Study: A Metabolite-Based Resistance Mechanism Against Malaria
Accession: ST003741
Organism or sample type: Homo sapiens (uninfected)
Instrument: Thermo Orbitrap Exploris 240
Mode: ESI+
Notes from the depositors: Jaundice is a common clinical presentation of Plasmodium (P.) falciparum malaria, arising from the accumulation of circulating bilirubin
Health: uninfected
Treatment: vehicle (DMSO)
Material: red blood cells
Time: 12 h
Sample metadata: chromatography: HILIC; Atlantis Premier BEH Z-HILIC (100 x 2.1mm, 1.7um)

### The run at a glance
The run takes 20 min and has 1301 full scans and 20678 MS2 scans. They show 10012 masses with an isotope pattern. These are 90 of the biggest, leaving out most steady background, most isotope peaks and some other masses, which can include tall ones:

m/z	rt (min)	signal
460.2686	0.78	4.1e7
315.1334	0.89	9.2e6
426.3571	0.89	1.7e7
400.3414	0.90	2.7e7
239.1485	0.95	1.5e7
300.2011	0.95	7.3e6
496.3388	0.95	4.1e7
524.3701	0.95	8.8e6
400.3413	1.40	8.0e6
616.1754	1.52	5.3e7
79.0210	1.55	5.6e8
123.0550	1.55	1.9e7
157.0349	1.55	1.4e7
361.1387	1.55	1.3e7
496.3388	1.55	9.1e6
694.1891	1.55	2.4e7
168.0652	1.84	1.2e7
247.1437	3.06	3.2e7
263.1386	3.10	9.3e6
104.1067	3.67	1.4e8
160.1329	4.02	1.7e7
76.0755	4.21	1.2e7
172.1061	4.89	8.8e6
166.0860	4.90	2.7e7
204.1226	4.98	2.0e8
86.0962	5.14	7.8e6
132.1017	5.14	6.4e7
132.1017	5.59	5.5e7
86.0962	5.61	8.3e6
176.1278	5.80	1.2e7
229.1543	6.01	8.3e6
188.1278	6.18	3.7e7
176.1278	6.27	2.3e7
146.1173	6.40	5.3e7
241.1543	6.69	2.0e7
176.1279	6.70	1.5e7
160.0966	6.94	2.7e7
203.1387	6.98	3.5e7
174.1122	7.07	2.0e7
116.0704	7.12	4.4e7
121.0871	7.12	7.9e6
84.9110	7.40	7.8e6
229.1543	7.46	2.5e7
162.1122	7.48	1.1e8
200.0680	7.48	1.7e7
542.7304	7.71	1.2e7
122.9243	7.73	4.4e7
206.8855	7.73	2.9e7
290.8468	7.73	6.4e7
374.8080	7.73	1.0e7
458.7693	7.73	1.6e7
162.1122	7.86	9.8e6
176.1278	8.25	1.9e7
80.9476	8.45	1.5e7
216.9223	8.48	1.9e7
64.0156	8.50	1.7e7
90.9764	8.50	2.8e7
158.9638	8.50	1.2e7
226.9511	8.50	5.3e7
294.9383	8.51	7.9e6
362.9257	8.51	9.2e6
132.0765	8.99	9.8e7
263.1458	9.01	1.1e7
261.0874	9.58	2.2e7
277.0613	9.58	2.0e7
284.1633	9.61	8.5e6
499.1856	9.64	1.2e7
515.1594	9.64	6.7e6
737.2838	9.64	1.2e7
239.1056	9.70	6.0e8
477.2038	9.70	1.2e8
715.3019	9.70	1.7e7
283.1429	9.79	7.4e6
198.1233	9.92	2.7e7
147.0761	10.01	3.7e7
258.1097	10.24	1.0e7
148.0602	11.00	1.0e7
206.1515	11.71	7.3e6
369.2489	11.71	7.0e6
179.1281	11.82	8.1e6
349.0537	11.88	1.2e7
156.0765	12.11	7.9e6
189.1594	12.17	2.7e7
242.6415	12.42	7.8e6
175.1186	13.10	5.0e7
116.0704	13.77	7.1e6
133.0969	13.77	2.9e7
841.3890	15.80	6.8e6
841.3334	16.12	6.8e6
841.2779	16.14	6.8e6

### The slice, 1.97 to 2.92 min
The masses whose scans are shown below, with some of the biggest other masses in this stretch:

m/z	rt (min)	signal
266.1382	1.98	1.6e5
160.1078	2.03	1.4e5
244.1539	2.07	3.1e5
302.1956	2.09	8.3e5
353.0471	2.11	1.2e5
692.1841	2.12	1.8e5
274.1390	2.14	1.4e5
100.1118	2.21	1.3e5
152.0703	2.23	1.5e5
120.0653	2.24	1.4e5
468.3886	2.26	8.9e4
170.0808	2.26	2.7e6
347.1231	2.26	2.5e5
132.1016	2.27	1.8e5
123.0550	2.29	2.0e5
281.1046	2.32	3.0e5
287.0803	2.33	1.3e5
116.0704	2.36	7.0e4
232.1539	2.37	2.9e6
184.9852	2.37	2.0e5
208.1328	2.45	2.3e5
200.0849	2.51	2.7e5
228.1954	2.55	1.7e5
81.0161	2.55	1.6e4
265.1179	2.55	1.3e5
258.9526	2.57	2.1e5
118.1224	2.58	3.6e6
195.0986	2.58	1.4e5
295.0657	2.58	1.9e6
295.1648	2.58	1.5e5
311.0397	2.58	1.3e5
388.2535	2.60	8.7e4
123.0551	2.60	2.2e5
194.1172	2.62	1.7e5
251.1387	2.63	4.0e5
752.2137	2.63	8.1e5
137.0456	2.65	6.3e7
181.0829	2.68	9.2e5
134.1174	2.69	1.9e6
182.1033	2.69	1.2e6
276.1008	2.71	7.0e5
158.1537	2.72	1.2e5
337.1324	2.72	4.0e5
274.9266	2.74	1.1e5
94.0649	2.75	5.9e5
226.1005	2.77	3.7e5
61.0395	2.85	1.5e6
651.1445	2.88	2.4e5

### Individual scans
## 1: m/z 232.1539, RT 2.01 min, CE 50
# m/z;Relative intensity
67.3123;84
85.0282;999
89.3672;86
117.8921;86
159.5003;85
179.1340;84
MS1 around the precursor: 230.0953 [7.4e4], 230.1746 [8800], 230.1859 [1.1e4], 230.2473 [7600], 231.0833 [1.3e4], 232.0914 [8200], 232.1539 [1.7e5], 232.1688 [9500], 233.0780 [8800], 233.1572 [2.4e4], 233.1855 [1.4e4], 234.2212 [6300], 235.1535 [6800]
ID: Ion formula C11H22NO4+; adduct and structure open.
Fragment ions: 85.0282: C4H5O2+

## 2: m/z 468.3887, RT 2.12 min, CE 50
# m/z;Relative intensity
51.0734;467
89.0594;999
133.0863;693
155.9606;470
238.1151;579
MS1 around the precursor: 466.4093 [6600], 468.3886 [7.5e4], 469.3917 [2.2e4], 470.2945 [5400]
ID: Tentative composition C24H54NO7+. This scan alone may not settle the call.
Structure candidates for C24H50O7 [M+NH4]+, most likely first: 0.17 Hexaethylene glycol monododecyl ether, CCCCCCCCCCCCOCCOCCOCCOCCOCCOCCO; 0.83 none of these

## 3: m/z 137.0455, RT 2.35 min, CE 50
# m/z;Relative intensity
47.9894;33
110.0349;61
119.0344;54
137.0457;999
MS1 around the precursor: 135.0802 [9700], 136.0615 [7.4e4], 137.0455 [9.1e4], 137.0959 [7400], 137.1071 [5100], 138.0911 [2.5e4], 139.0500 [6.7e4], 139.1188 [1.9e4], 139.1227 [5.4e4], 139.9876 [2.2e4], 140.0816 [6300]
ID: [M+H]+ of C5H4N4O; a weak lead is Allopurinol, Oc1ncnc2n[nH]cc12 or something close to it. Likely class: Pyrazolopyrimidines.
Fragment ions: 137.0457: C5H5N4O+ (precursor); 119.0344: C5H3N4+ (H2O lost); 110.0349: C4H4N3O+ (HCN lost)
Structure candidates for C5H4N4O [M+H]+, most likely first: 0.49 Allopurinol, Oc1ncnc2n[nH]cc12; 0.12 9-hydroxypurine, On1cnc2cncnc21; 0.03 Hypoxanthine, Oc1ncnc2nc[nH]c12; 0.36 none of these

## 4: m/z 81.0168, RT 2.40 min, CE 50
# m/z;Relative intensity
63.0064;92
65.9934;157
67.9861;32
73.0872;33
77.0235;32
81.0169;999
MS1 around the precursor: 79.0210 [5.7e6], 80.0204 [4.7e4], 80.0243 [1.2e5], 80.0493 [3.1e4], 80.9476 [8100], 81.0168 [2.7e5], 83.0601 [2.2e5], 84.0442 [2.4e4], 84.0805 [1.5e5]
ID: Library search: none. No confident formula. Neutral losses: H2O to 63.0064.

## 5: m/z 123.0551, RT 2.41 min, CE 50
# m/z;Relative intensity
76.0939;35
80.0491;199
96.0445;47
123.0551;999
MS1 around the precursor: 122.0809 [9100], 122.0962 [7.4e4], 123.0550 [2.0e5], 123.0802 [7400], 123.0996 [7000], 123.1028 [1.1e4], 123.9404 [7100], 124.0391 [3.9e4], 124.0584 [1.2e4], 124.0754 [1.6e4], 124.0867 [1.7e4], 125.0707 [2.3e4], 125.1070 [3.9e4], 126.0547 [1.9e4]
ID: [M+H]+ of C6H6N2O; a weak lead is Nicotinamide, NC(=O)c1cccnc1 or something close to it.
Fragment ions: 123.0551: C6H7N2O+ (precursor); 96.0445: C5H6NO+ (HCN lost); 80.0491: C5H6N+ (HNCO lost)
Structure candidates for C6H6N2O [M+H]+, most likely first: 0.49 Nicotinamide, NC(=O)c1cccnc1; 0.14 Isonicotinamide, NC(=O)c1ccncc1; 0.37 none of these

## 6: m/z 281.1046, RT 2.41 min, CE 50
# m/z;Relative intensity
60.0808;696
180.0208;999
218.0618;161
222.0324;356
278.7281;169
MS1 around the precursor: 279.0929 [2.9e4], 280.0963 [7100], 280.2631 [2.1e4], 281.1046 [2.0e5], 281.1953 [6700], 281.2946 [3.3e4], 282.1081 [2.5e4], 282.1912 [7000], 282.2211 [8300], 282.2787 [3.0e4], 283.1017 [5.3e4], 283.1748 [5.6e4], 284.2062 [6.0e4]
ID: Likely formula C14H18ClN2O2 ([M]+, ion C14H18ClN2O2+).
Fragment ions: 180.0208: C9H7ClNO+; 60.0808: C3H10N+
Structure candidates for C14H18ClN2O2 [M]+, most likely first: 0.07 C[N+](C)(C)C(Cc1c[nH]c2ccc(Cl)cc12)C(=O)O (in silico); 0.05 C[N+](C)(C)C(Cc1c[nH]c2c(Cl)cccc12)C(=O)O (in silico); 0.88 none of these

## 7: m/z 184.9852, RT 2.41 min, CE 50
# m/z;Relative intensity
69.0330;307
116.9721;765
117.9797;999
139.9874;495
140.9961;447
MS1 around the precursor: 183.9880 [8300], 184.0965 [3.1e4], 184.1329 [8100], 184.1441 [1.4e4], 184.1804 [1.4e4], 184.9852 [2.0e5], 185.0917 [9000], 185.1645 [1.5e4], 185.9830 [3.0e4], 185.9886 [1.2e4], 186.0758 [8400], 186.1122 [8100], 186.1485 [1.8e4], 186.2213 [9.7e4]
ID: Reads as inorganic or metal-containing ion.

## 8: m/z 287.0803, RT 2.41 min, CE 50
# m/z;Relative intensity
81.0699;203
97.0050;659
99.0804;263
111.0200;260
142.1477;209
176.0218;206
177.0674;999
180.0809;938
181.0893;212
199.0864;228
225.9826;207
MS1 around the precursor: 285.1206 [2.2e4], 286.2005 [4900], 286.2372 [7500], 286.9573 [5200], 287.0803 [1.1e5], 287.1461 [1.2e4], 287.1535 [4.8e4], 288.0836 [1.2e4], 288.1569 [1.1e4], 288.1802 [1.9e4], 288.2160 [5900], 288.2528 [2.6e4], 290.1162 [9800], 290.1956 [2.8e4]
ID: Tentative composition C9H21O6P2+.
Fragment ions: 177.0674: C7H14O3P+; 111.0200: C2H8O3P+; 99.0804: C6H11O+; 97.0050: CH6O3P+; 81.0699: C6H9+
Structure candidates for C9H20O6P2 [M+H]+, most likely first: 0.37 CCC1(COP(C)(=O)OC)COP(C)(=O)OC1; 0.63 none of these

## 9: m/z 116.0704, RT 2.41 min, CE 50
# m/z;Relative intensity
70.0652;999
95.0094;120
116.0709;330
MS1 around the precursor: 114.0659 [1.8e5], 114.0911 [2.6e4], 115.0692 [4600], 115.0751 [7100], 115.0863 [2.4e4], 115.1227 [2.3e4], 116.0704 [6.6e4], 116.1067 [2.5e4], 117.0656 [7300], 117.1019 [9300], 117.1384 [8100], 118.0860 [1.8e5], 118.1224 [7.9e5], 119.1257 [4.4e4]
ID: Likely formula C5H9NO2 ([M+H]+, ion C5H10NO2+). Likely class: Carboxylic acids and derivatives. This scan alone may not settle the call.
Fragment ions: 116.0709: C5H10NO2+ (precursor); 70.0652: C4H8N+ (CH2O2 lost)
Structure candidates for C5H9NO2 [M+H]+, most likely first: 0.33 Proline, O=C(O)C1CCCN1; 0.67 none of these

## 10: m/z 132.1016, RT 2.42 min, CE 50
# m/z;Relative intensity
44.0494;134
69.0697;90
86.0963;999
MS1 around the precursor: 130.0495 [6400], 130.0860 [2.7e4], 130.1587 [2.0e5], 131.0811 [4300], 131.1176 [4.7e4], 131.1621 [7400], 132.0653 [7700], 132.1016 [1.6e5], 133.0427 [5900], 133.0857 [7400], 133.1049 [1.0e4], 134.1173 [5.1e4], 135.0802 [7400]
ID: [M+H]+ of C6H13NO2; probably Leucine, CC(C)CC(N)C(=O)O or a near isomer. Likely class: Carboxylic acids and derivatives.
Fragment ions: 86.0963: C5H12N+ (CH2O2 lost); 69.0697: C5H9+ (CH5NO2 lost); 44.0494: C2H6N+ (C4H8O2 lost)

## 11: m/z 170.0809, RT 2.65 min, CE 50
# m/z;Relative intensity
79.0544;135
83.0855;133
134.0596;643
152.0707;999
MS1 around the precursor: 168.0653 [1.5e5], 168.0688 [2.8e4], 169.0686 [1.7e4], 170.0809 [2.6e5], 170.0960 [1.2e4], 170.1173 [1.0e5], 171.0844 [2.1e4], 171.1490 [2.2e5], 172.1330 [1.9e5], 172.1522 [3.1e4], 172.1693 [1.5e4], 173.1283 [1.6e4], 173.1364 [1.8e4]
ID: Likely formula C8H11NO3 ([M+H]+, ion C8H12NO3+).
Fragment ions: 152.0707: C8H10NO2+ (H2O lost); 134.0596: C8H8NO+ (2 H2O lost); 83.0855: C6H11+ (C2HNO3 lost); 79.0544: C6H7+ (C2H5NO3 lost)
Structure candidates for C8H11NO3 [M+H]+, most likely first: 0.48 pyridoxine, Cc1ncc(CO)c(CO)c1O; 0.52 none of these

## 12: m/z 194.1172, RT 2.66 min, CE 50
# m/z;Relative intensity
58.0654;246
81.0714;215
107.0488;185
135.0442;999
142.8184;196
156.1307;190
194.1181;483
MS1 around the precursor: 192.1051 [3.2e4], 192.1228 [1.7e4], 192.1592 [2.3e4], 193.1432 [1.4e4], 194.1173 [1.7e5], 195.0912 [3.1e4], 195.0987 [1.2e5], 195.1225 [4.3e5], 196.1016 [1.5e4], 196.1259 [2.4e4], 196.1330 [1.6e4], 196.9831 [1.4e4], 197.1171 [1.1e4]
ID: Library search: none. No confident formula. Neutral losses: C3H9N to 135.0442. By mass alone: 107.0488 C7H7O+, 58.0654 C3H8N+.

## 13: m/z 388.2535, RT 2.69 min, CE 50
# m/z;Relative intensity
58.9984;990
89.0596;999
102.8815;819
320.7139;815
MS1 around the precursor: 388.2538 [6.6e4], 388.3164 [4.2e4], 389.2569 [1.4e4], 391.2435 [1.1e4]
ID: Likely Octaethylene glycol, OCCOCCOCCOCCOCCOCCOCCOCCO (C16H34O9, [M+NH4]+). Some main peaks are unassigned, so the spectrum may be mixed.

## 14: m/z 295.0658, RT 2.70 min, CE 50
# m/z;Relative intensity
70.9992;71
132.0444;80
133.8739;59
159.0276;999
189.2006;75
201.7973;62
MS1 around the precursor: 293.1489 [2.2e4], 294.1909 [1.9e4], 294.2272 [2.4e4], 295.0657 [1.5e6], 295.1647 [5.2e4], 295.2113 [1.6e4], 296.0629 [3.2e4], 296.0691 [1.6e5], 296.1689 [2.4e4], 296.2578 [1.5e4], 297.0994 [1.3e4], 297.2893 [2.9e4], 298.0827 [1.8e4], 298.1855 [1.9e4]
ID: This mass peaks at the same time as that of scan 3, and the two masses fit one molecule, C5H4N4O, as [M+H]+ there and [2M+Na]+ here. That would make the ion C10H8N8NaO2+.
Fragment ions: 159.0276: C5H4N4NaO+

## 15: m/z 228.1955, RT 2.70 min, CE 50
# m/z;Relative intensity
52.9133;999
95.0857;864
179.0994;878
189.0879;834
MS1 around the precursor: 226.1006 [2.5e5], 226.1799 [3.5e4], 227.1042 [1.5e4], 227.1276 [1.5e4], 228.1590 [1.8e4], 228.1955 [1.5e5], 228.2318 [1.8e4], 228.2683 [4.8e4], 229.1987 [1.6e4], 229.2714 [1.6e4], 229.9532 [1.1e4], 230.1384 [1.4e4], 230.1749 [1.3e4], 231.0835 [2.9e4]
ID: Tentative composition C13H26NO2+.

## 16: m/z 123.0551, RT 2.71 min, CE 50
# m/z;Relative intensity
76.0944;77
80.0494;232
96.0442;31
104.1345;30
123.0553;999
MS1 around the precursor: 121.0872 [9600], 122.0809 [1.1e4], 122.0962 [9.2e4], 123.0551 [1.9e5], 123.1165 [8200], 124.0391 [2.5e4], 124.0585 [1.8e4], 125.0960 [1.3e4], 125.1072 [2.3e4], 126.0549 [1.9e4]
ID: [M+H]+ of C6H6N2O; a weak lead is Isonicotinamide, NC(=O)c1ccncc1 or something close to it.
Fragment ions: 123.0553: C6H7N2O+ (precursor); 96.0442: C5H6NO+ (HCN lost); 80.0494: C5H6N+ (HNCO lost)

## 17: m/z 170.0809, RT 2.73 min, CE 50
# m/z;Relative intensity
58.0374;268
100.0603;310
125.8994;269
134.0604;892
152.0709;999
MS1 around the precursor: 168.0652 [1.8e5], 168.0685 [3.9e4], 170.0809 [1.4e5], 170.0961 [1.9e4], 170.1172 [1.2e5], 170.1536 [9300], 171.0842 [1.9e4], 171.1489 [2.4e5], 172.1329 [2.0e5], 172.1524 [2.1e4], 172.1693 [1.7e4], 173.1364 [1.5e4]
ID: Likely formula C8H11NO3 ([M+H]+, ion C8H12NO3+). The spectrum may be mixed.
Fragment ions: 152.0709: C8H10NO2+ (H2O lost); 134.0604: C8H8NO+ (2 H2O lost)
Structure candidates for C8H11NO3 [M+H]+, most likely first: 0.49 pyridoxine, Cc1ncc(CO)c(CO)c1O; 0.09 2,5-bis(hydroxymethyl)-4-methylpyridin-3-ol, Cc1c(CO)cnc(CO)c1O; 0.42 none of these

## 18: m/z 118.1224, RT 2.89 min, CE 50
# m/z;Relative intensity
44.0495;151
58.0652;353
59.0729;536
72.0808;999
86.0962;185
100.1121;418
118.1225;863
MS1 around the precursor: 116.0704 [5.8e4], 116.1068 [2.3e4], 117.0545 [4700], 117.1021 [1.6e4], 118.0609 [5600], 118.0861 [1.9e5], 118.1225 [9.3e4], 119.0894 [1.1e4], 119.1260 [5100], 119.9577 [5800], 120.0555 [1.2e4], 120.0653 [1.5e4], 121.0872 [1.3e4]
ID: [M+H]+ of C6H15NO; a weak lead is N,N-Diethylethanolamine, CCN(CC)CCO or something close to it. Likely class: Organonitrogen compounds. The spectrum may be mixed.
Fragment ions: 118.1225: C6H16NO+ (precursor); 100.1121: C6H14N+ (H2O lost); 86.0962: C5H12N+ (CH4O lost); 72.0808: C4H10N+ (C2H6O lost); 58.0652: C3H8N+ (C3H8O lost); 44.0495: C2H6N+ (C4H10O lost)
Structure candidates for C6H15NO [M+H]+, most likely first: 0.44 N,N-Diethylethanolamine, CCN(CC)CCO; 0.56 none of these

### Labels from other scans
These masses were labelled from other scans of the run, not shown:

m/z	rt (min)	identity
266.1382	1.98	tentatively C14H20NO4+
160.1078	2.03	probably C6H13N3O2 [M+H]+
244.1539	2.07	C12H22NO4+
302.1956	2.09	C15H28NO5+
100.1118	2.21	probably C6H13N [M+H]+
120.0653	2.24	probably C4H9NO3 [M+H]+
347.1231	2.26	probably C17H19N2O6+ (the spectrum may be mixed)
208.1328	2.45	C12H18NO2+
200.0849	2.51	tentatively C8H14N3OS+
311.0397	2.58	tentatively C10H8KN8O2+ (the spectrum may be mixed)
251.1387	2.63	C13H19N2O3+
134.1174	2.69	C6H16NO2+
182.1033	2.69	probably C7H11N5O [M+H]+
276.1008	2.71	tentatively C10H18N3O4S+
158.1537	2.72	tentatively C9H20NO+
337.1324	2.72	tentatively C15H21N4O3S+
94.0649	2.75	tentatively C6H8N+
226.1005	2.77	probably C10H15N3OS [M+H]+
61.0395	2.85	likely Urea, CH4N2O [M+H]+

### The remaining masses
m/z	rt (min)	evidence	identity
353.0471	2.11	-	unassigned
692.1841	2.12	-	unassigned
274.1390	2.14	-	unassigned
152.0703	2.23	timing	probably [M+H-H2O]+ of the molecule that gives 170.0808 (C8H11NO3)
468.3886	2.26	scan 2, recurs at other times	tentatively C24H54NO7+ (perhaps background, or a peak's tail)
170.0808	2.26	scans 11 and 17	probably C8H11NO3 [M+H]+
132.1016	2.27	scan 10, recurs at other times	likely Leucine or an isomer, C6H13NO2 [M+H]+ (perhaps background, or a peak's tail)
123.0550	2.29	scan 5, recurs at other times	tentatively Nicotinamide or an isomer, C6H6N2O [M+H]+ (perhaps background, or a peak's tail)
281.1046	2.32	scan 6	probably C14H18ClN2O2 [M]+
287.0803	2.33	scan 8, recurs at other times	tentatively C9H21O6P2+ (perhaps background, or a peak's tail)
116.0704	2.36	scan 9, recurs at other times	probably C5H9NO2 [M+H]+ (perhaps background, or a peak's tail)
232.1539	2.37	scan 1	C11H22NO4+
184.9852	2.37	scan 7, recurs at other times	probably an inorganic or metal-containing ion (perhaps background, or a peak's tail)
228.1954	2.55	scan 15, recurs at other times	tentatively C13H26NO2+ (perhaps background, or a peak's tail)
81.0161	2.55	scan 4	unassigned
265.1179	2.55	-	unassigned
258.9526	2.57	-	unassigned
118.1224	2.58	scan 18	tentatively N,N-Diethylethanolamine or an isomer, C6H15NO [M+H]+ (the spectrum may be mixed), usually a lab contaminant
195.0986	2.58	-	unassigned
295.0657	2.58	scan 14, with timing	probably [2M+Na]+ of the molecule that gives 137.0456 (tentatively Allopurinol or an isomer)
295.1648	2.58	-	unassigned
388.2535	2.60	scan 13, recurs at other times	likely Octaethylene glycol, C16H34O9 [M+NH4]+ (the spectrum may be mixed), usually a lab contaminant (perhaps background, or a peak's tail)
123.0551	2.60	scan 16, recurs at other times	tentatively Isonicotinamide or an isomer, C6H6N2O [M+H]+ (perhaps background, or a peak's tail)
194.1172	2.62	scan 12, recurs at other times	unassigned (perhaps background, or a peak's tail)
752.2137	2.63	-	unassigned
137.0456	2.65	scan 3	tentatively Allopurinol or an isomer, C5H4N4O [M+H]+
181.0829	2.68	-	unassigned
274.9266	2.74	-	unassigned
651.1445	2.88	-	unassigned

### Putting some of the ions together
- At 2.26 min, 2 masses probably come from one molecule, C8H11NO3: 170.0808 [M+H]+ and 152.0703 [M+H-H2O]+.
- At 2.65 min, 2 masses probably come from one molecule, tentatively Allopurinol or an isomer (C5H4N4O): 137.0456 [M+H]+ and 295.0657 [2M+Na]+.